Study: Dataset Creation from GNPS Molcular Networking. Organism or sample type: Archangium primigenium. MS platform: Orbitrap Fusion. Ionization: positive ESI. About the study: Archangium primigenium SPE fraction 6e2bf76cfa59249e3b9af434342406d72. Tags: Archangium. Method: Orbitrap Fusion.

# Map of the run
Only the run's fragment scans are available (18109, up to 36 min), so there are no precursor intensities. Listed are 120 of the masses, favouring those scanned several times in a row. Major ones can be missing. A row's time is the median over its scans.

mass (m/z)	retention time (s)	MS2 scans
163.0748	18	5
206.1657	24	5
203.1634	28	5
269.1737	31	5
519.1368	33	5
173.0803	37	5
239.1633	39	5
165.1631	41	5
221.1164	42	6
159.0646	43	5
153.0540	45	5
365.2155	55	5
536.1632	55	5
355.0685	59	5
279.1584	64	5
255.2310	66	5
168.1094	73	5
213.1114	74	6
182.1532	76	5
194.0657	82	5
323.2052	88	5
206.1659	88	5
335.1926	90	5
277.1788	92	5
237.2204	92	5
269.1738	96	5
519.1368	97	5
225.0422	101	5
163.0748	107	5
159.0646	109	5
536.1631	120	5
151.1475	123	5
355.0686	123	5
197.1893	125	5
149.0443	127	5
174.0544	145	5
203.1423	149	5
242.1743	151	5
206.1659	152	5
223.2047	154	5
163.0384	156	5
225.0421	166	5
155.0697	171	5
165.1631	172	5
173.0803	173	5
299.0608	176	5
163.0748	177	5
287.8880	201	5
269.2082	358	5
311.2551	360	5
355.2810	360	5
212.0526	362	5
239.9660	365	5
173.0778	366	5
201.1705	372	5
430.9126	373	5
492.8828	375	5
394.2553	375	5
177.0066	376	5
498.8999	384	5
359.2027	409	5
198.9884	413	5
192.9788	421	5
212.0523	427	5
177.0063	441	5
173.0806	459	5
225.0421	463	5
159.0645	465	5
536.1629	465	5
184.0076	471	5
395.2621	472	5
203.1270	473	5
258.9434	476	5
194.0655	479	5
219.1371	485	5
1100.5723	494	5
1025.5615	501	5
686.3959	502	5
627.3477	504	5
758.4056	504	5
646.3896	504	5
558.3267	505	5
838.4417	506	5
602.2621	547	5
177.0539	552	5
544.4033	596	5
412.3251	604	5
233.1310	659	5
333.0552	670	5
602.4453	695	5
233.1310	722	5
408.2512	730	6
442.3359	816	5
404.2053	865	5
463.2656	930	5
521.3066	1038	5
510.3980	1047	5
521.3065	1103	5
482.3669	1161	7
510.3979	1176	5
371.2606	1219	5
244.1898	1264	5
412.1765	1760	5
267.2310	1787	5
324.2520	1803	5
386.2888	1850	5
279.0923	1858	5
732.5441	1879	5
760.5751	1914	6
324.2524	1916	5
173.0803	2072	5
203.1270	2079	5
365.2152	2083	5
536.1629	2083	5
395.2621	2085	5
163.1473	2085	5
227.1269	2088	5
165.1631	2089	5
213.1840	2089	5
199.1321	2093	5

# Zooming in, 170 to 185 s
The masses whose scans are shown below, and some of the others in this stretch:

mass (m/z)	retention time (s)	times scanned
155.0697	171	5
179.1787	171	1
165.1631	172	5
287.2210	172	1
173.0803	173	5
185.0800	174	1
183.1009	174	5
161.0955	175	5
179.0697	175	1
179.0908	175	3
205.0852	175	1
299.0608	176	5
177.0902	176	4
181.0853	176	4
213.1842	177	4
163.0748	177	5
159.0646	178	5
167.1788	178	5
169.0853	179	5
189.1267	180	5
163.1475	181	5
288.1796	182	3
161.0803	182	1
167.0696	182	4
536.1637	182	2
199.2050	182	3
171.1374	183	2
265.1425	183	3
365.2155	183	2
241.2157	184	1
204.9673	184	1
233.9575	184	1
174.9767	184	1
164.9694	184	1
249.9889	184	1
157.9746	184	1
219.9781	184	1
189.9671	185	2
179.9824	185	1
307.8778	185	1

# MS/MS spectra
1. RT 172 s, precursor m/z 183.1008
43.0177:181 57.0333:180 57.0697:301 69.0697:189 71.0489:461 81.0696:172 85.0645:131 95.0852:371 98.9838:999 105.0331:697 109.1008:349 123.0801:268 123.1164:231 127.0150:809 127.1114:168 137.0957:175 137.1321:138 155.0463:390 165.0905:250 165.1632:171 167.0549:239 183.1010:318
Likely formula C10H14O3 ([M+H]+, ion C10H15O3+). Confidence 0.78.
Fragment ions:
  183.1010 = precursor
  165.0905 = C10H13O2+ (loss of H2O)
  137.0957 = C9H13O+ (loss of CH2O2)
  127.1114 = C8H15O+ (loss of C2O2)
  123.0801 = C8H11O+ (loss of C2H4O2)
  109.1008 = C8H13+ (loss of C2H2O3)
  105.0331 = C7H5O+
  95.0852 = C7H11+ (loss of C3H4O3)
  85.0645 = C5H9O+ (loss of C5H6O2)
  81.0696 = C6H9+
  71.0489 = C4H7O+
  69.0697 = C5H9+
  57.0697 = C4H9+
  57.0333 = C3H5O+
  43.0177 = C2H3O+

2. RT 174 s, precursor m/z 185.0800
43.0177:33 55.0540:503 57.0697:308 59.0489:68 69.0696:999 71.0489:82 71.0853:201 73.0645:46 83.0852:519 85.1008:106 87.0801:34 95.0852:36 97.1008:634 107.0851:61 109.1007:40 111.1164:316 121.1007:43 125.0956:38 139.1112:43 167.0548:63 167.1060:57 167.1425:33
Likely formula C9H12O4 ([M+H]+, ion C9H13O4+). Confidence 0.88.
Fragment ions:
  107.0851 = C8H11+ (loss of CH2O4)
  97.1008 = C7H13+ (loss of C2O4)
  85.1008 = C6H13+ (loss of C3O4)
  83.0852 = C6H11+
  73.0645 = C4H9O+
  71.0853 = C5H11+
  71.0489 = C4H7O+
  69.0696 = C5H9+
  59.0489 = C3H7O+
  57.0697 = C4H9+
  55.0540 = C4H7+

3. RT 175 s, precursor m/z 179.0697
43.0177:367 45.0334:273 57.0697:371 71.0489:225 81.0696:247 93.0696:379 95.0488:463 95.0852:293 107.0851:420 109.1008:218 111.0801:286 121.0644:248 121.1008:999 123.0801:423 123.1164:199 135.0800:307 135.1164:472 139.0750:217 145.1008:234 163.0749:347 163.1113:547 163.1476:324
Likely formula C10H10O3 ([M+H]+, ion C10H11O3+). Confidence 0.78.
Fragment ions:
  135.0800 = C9H11O+ (loss of CO2)
  123.0801 = C8H11O+ (loss of C2O2)
  121.0644 = C8H9O+ (loss of C2H2O2)
  107.0851 = C8H11+ (loss of C2O3)
  95.0852 = C7H11+ (loss of C3O3)
  95.0488 = C6H7O+ (loss of C4H4O2)
  93.0696 = C7H9+ (loss of C3H2O3)
  81.0696 = C6H9+ (loss of C4H2O3)
  71.0489 = C4H7O+
  45.0334 = C2H5O+
  43.0177 = C2H3O+

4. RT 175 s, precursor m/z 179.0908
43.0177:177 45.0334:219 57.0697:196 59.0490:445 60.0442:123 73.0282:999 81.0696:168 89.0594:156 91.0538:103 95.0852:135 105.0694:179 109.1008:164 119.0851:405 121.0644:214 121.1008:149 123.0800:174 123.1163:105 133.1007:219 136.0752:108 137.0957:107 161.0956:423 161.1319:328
Likely formula C7H14O5 ([M+H]+, ion C7H15O5+).

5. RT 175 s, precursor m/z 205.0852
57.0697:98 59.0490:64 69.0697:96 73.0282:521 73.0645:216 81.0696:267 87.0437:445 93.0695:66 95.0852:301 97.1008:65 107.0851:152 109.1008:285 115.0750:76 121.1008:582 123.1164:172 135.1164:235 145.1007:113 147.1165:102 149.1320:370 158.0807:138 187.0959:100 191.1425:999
Tentative composition C12H13O3+. This spectrum alone may not be enough to confirm it.

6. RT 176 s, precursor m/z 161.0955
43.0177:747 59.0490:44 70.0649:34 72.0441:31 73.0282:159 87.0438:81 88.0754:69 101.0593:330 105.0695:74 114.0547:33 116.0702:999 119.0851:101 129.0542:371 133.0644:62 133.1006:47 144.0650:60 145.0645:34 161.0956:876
Tentative composition C11H13O+. This spectrum alone may not be enough to confirm it.

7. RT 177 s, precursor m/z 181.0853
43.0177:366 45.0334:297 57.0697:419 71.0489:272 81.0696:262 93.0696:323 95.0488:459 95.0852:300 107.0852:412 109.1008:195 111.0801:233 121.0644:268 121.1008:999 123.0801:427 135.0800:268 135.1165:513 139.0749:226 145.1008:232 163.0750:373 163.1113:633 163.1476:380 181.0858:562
Likely formula C10H12O3 ([M+H]+, ion C10H13O3+). Confidence 0.97.
Fragment ions:
  181.0858 = precursor
  163.0750 = C10H11O2+ (loss of H2O)
  139.0749 = C8H11O2+ (loss of C2H2O)
  135.0800 = C9H11O+ (loss of CH2O2)
  123.0801 = C8H11O+ (loss of C2H2O2)
  121.0644 = C8H9O+ (loss of C2H4O2)
  111.0801 = C7H11O+ (loss of C3H2O2)
  109.1008 = C8H13+ (loss of C2O3)
  107.0852 = C8H11+ (loss of C2H2O3)
  95.0852 = C7H11+ (loss of C3H2O3)
  95.0488 = C6H7O+ (loss of C4H6O2)
  93.0696 = C7H9+ (loss of C3H4O3)
  81.0696 = C6H9+
  71.0489 = C4H7O+
  57.0697 = C4H9+
  45.0334 = C2H5O+
  43.0177 = C2H3O+

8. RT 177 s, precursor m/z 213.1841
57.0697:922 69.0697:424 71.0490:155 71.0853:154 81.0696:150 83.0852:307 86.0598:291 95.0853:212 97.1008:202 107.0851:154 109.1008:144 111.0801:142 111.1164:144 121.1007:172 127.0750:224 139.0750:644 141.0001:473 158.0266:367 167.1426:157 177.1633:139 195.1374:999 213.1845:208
Likely formula C13H24O2 ([M+H]+, ion C13H25O2+). Confidence 0.99.
Fragment ions:
  213.1845 = precursor
  177.1633 = C13H21+ (loss of 2 H2O)
  167.1426 = C11H19O+ (loss of C2H6O)
  127.0750 = C7H11O2+ (loss of C6H14)
  111.1164 = C8H15+
  111.0801 = C7H11O+
  109.1008 = C8H13+
  107.0851 = C8H11+
  97.1008 = C7H13+
  95.0853 = C7H11+
  83.0852 = C6H11+
  81.0696 = C6H9+
  71.0853 = C5H11+
  71.0490 = C4H7O+
  69.0697 = C5H9+
  57.0697 = C4H9+

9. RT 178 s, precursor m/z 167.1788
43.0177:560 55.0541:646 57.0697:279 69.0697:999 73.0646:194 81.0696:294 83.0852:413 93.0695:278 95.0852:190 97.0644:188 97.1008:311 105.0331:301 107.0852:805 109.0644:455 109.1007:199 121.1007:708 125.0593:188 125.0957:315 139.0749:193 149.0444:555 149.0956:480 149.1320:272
Ion formula C12H23+; adduct and structure open.

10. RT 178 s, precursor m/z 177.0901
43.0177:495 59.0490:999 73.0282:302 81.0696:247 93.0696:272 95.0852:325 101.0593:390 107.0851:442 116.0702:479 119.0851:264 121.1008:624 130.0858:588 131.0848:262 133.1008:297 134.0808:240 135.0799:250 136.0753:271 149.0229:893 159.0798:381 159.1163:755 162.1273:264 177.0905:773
Likely formula C11H12O2 ([M+H]+, ion C11H13O2+). Confidence 0.78.
Fragment ions:
  177.0905 = precursor
  159.0798 = C11H11O+ (loss of H2O)
  135.0799 = C9H11O+ (loss of C2H2O)
  131.0848 = C10H11+ (loss of CH2O2)
  121.1008 = C9H13+ (loss of C2O2)
  119.0851 = C9H11+ (loss of C2H2O2)
  107.0851 = C8H11+ (loss of C3H2O2)
  101.0593 = C5H9O2+ (loss of C6H4)
  95.0852 = C7H11+ (loss of C4H2O2)
  93.0696 = C7H9+ (loss of C4H4O2)
  81.0696 = C6H9+ (loss of C5H4O2)
  73.0282 = C3H5O2+
  59.0490 = C3H7O+
  43.0177 = C2H3O+

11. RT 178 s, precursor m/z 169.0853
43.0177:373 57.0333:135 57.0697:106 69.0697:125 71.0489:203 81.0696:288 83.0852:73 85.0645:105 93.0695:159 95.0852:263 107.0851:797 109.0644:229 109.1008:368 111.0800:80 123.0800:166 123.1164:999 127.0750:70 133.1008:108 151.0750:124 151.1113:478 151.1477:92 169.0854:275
Likely formula C9H12O3 ([M+H]+, ion C9H13O3+). Confidence 0.94.
Fragment ions:
  169.0854 = precursor
  151.0750 = C9H11O2+ (loss of H2O)
  127.0750 = C7H11O2+ (loss of C2H2O)
  123.0800 = C8H11O+ (loss of CH2O2)
  111.0800 = C7H11O+ (loss of C2H2O2)
  109.0644 = C7H9O+ (loss of C2H4O2)
  107.0851 = C8H11+ (loss of CH2O3)
  95.0852 = C7H11+ (loss of C2H2O3)
  93.0695 = C7H9+ (loss of C2H4O3)
  85.0645 = C5H9O+ (loss of C4H4O2)
  83.0852 = C6H11+ (loss of C3H2O3)
  81.0696 = C6H9+ (loss of C3H4O3)
  71.0489 = C4H7O+ (loss of C5H6O2)
  69.0697 = C5H9+
  57.0697 = C4H9+
  57.0333 = C3H5O+
  43.0177 = C2H3O+

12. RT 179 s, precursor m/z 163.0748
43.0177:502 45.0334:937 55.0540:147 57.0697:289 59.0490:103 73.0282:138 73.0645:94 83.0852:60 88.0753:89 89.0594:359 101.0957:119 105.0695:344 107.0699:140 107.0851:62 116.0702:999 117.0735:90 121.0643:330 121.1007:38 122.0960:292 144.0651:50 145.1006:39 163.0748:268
Likely formula C10H10O2 ([M+H]+, ion C10H11O2+). Confidence 0.87.
Fragment ions:
  163.0748 = precursor
  121.0643 = C8H9O+ (loss of C2H2O)
  107.0851 = C8H11+ (loss of C2O2)
  105.0695 = C8H9+ (loss of C2H2O2)
  73.0282 = C3H5O2+ (loss of C7H6)
  59.0490 = C3H7O+
  55.0540 = C4H7+
  45.0334 = C2H5O+
  43.0177 = C2H3O+

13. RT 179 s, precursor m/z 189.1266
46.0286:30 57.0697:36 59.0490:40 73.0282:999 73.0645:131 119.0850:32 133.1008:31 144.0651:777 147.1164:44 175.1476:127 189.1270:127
Tentative composition C13H17O+. This spectrum alone may not be enough to confirm it. Some main peaks are unassigned, so the spectrum may be mixed.

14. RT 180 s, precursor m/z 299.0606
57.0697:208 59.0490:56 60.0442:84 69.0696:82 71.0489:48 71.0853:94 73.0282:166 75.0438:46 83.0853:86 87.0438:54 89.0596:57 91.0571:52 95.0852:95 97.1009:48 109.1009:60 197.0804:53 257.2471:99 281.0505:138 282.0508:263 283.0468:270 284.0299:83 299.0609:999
Mass differences fit H2O to 281.0505. Low-mass fragments fit 97.1009 C7H13+, 95.0852 C7H11+, 89.0596 C4H9O2+, 87.0438 C4H7O2+, 83.0853 C6H11+, 75.0438 C3H7O2+, 73.0282 C3H5O2+, 71.0853 C5H11+, 71.0489 C4H7O+, 69.0696 C5H9+, 60.0442 C2H6NO+, 59.0490 C3H7O+, 57.0697 C4H9+. Often a marker: 89.0596 (polyethylene glycol unit); isomers are possible. No confident formula. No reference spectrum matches.

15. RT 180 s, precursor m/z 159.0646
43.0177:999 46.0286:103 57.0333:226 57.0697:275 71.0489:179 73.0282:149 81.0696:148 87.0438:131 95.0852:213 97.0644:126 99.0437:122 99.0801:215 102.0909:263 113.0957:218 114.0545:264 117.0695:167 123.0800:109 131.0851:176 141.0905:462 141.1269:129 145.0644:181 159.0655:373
Likely formula C7H10O4 ([M+H]+, ion C7H11O4+). Confidence 0.87.
Fragment ions:
  159.0655 = precursor
  99.0437 = C5H7O2+ (loss of C2H4O2)
  97.0644 = C6H9O+ (loss of CH2O3)
  87.0438 = C4H7O2+ (loss of C3H4O2)
  81.0696 = C6H9+ (loss of CH2O4)
  73.0282 = C3H5O2+ (loss of C4H6O2)
  71.0489 = C4H7O+ (loss of C3H4O3)
  57.0697 = C4H9+
  57.0333 = C3H5O+
  43.0177 = C2H3O+

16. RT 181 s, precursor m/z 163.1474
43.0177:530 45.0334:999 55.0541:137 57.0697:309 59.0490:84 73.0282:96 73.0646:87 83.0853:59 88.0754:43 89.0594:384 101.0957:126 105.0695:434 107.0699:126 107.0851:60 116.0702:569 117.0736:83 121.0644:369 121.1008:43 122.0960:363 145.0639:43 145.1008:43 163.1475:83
Tentative composition C12H19+. Possibly formed in the source. Some main peaks are unassigned, so the spectrum may be mixed.

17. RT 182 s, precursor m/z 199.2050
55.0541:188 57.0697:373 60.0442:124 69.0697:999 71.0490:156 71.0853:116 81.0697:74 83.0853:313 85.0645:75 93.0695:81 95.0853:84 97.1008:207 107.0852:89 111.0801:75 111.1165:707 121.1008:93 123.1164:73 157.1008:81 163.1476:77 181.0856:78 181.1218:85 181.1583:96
Likely formula C13H26O ([M+H]+, ion C13H27O+). Confidence 0.94.
Fragment ions:
  111.1165 = C8H15+ (loss of C5H12O)
  97.1008 = C7H13+
  95.0853 = C7H11+
  85.0645 = C5H9O+
  83.0853 = C6H11+
  81.0697 = C6H9+
  71.0853 = C5H11+
  71.0490 = C4H7O+
  69.0697 = C5H9+
  57.0697 = C4H9+
  55.0541 = C4H7+

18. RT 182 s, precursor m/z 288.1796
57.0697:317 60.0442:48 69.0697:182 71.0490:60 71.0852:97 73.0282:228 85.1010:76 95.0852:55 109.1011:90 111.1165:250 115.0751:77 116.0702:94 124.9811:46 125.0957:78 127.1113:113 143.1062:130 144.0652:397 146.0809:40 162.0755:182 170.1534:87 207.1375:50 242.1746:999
Likely formula C14H25NO5 ([M+H]+, ion C14H26NO5+). Confidence 0.98.
Fragment ions:
  242.1746 = C13H24NO3+ (loss of CH2O2)
  207.1375 = C13H19O2+
  170.1534 = C10H20NO+
  162.0755 = C6H12NO4+
  146.0809 = C6H12NO3+
  144.0652 = C6H10NO3+
  143.1062 = C8H15O2+
  127.1113 = C8H15O+
  125.0957 = C8H13O+
  116.0702 = C5H10NO2+
  115.0751 = C6H11O2+
  111.1165 = C8H15+
  109.1011 = C8H13+
  95.0852 = C7H11+
  85.1010 = C6H13+
  73.0282 = C3H5O2+
  71.0852 = C5H11+
  71.0490 = C4H7O+
  69.0697 = C5H9+
  60.0442 = C2H6NO+
  57.0697 = C4H9+

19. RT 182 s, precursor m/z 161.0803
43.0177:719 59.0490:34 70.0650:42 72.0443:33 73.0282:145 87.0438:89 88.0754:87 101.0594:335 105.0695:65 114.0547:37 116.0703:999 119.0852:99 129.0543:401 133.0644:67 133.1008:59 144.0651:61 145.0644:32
Likely formula C7H12O4 ([M+H]+, ion C7H13O4+). Confidence 0.97.
Fragment ions:
  129.0543 = C6H9O3+ (loss of CH4O)
  101.0594 = C5H9O2+ (loss of C2H4O2)
  87.0438 = C4H7O2+ (loss of C3H6O2)
  73.0282 = C3H5O2+ (loss of C4H8O2)
  43.0177 = C2H3O+

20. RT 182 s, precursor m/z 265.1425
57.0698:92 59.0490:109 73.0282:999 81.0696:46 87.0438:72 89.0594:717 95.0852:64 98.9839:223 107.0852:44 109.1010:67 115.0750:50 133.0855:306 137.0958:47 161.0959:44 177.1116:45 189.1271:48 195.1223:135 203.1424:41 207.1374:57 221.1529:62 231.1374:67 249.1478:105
Ion formula C15H21O4+; adduct and structure open. Confidence 0.99.
Fragment ions:
  221.1529 = C14H21O2+ (loss of CO2)
  207.1374 = C13H19O2+ (loss of C2H2O2)
  203.1424 = C14H19O+ (loss of CH2O3)
  189.1271 = C13H17O+ (loss of C2H4O3)
  161.0959 = C11H13O+
  137.0958 = C9H13O+
  115.0750 = C6H11O2+
  109.1010 = C8H13+
  107.0852 = C8H11+
  95.0852 = C7H11+
  87.0438 = C4H7O2+
  81.0696 = C6H9+
  73.0282 = C3H5O2+
  59.0490 = C3H7O+
  57.0698 = C4H9+

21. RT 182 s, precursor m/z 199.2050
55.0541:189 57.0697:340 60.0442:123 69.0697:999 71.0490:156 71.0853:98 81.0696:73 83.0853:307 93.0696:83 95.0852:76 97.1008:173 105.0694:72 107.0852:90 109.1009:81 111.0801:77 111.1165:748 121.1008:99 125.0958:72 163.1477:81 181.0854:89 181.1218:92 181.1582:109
Likely formula C13H26O ([M+H]+, ion C13H27O+). Confidence 0.94.
Fragment ions:
  111.1165 = C8H15+ (loss of C5H12O)
  109.1009 = C8H13+
  97.1008 = C7H13+
  95.0852 = C7H11+
  83.0853 = C6H11+
  81.0696 = C6H9+
  71.0853 = C5H11+
  71.0490 = C4H7O+
  69.0697 = C5H9+
  57.0697 = C4H9+
  55.0541 = C4H7+

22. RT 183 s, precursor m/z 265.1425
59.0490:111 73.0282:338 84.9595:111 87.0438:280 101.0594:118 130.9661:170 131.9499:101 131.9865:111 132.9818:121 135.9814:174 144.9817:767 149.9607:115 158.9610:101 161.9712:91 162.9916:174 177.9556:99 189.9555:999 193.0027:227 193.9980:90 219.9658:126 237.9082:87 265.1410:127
Tentative composition C15H21O4+. Some main peaks are unassigned, so the spectrum may be mixed.

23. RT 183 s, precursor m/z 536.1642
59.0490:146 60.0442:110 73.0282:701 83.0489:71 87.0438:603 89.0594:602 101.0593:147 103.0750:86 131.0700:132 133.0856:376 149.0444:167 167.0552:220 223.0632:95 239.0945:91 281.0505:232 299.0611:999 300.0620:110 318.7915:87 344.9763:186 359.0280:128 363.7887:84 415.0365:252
Low-mass fragments fit 149.0444 C5H9O5+, 131.0700 C6H11O3+, 103.0750 C5H11O2+, 101.0593 C5H9O2+, 89.0594 C4H9O2+, 87.0438 C4H7O2+, 83.0489 C5H7O+, 73.0282 C3H5O2+, 60.0442 C2H6NO+, 59.0490 C3H7O+. Often a marker: 89.0594 (polyethylene glycol unit); isomers are possible. No confident formula. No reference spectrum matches.

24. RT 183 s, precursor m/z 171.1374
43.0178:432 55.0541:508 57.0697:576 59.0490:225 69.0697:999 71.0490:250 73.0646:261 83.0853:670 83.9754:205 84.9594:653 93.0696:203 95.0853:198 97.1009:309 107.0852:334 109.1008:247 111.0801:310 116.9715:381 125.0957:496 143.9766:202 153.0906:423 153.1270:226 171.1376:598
Likely formula C10H18O2 ([M+H]+, ion C10H19O2+). Confidence 1.00.
Candidates for C10H18O2 [M+H]+, with the chance of each:
  0.16 Citronellic acid, CC(C)=CCCC(C)CC(=O)O
  0.84 something else
Fragment ions:
  171.1376 = precursor
  153.1270 = C10H17O+ (loss of H2O)
  125.0957 = C8H13O+ (loss of C2H6O)
  111.0801 = C7H11O+ (loss of C3H8O)
  109.1008 = C8H13+ (loss of C2H6O2)
  107.0852 = C8H11+
  97.1009 = C7H13+ (loss of C3H6O2)
  95.0853 = C7H11+ (loss of C3H8O2)
  93.0696 = C7H9+
  83.0853 = C6H11+ (loss of C4H8O2)
  73.0646 = C4H9O+ (loss of C6H10O)
  71.0490 = C4H7O+
  69.0697 = C5H9+
  59.0490 = C3H7O+
  57.0697 = C4H9+
  55.0541 = C4H7+
  43.0178 = C2H3O+

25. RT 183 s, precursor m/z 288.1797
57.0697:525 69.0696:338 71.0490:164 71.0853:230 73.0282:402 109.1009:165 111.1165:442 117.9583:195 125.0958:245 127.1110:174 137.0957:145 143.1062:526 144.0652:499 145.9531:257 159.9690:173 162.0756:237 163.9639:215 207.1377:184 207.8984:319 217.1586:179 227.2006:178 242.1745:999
Likely formula C14H25NO5 ([M+H]+, ion C14H26NO5+). Confidence 0.93.
Fragment ions:
  242.1745 = C13H24NO3+ (loss of CH2O2)
  207.1377 = C13H19O2+
  162.0756 = C6H12NO4+
  144.0652 = C6H10NO3+
  143.1062 = C8H15O2+
  137.0957 = C9H13O+
  127.1110 = C8H15O+
  125.0958 = C8H13O+
  111.1165 = C8H15+
  109.1009 = C8H13+
  73.0282 = C3H5O2+
  71.0853 = C5H11+
  71.0490 = C4H7O+
  69.0696 = C5H9+
  57.0697 = C4H9+

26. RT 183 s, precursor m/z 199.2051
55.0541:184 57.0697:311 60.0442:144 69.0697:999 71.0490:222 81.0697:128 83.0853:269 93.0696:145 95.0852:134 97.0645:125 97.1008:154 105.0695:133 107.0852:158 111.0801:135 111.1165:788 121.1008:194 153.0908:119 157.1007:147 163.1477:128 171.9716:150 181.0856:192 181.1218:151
Likely formula C13H26O ([M+H]+, ion C13H27O+). Confidence 0.94.
Fragment ions:
  111.1165 = C8H15+ (loss of C5H12O)
  97.1008 = C7H13+
  95.0852 = C7H11+
  83.0853 = C6H11+
  81.0697 = C6H9+
  71.0490 = C4H7O+
  69.0697 = C5H9+
  57.0697 = C4H9+
  55.0541 = C4H7+

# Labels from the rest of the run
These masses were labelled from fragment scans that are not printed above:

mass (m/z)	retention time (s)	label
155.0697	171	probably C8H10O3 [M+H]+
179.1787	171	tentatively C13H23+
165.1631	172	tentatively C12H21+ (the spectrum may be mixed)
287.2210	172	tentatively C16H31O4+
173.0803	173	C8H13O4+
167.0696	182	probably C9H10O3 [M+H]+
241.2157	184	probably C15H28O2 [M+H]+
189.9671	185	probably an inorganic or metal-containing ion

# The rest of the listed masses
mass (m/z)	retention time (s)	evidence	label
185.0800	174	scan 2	probably C9H12O4 [M+H]+
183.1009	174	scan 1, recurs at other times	probably C10H14O3 [M+H]+ (perhaps background, or a peak's tail)
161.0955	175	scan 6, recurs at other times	tentatively C11H13O+ (perhaps background, or a peak's tail)
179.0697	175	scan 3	probably C10H10O3 [M+H]+
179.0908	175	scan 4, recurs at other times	probably C7H14O5 [M+H]+ (perhaps background, or a peak's tail)
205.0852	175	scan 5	tentatively C12H13O3+
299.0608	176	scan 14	unassigned
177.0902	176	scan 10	probably C11H12O2 [M+H]+
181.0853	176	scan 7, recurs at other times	probably C10H12O3 [M+H]+ (perhaps background, or a peak's tail)
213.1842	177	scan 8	probably C13H24O2 [M+H]+
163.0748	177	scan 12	probably C10H10O2 [M+H]+
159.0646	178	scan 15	probably C7H10O4 [M+H]+
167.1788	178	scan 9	probably C12H23+
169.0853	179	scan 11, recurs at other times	probably C9H12O3 [M+H]+ (perhaps background, or a peak's tail)
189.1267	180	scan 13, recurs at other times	tentatively C13H17O+ (the spectrum may be mixed) (perhaps background, or a peak's tail)
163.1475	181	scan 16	tentatively C12H19+ (the spectrum may be mixed)
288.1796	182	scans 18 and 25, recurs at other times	probably C14H25NO5 [M+H]+ (perhaps background, or a peak's tail)
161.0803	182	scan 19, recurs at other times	probably C7H12O4 [M+H]+ (perhaps background, or a peak's tail)
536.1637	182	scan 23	unassigned
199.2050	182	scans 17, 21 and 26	probably C13H26O [M+H]+
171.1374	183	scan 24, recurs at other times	probably C10H18O2 [M+H]+ (perhaps background, or a peak's tail)
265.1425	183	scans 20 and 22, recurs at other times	C15H21O4+ (perhaps background, or a peak's tail)
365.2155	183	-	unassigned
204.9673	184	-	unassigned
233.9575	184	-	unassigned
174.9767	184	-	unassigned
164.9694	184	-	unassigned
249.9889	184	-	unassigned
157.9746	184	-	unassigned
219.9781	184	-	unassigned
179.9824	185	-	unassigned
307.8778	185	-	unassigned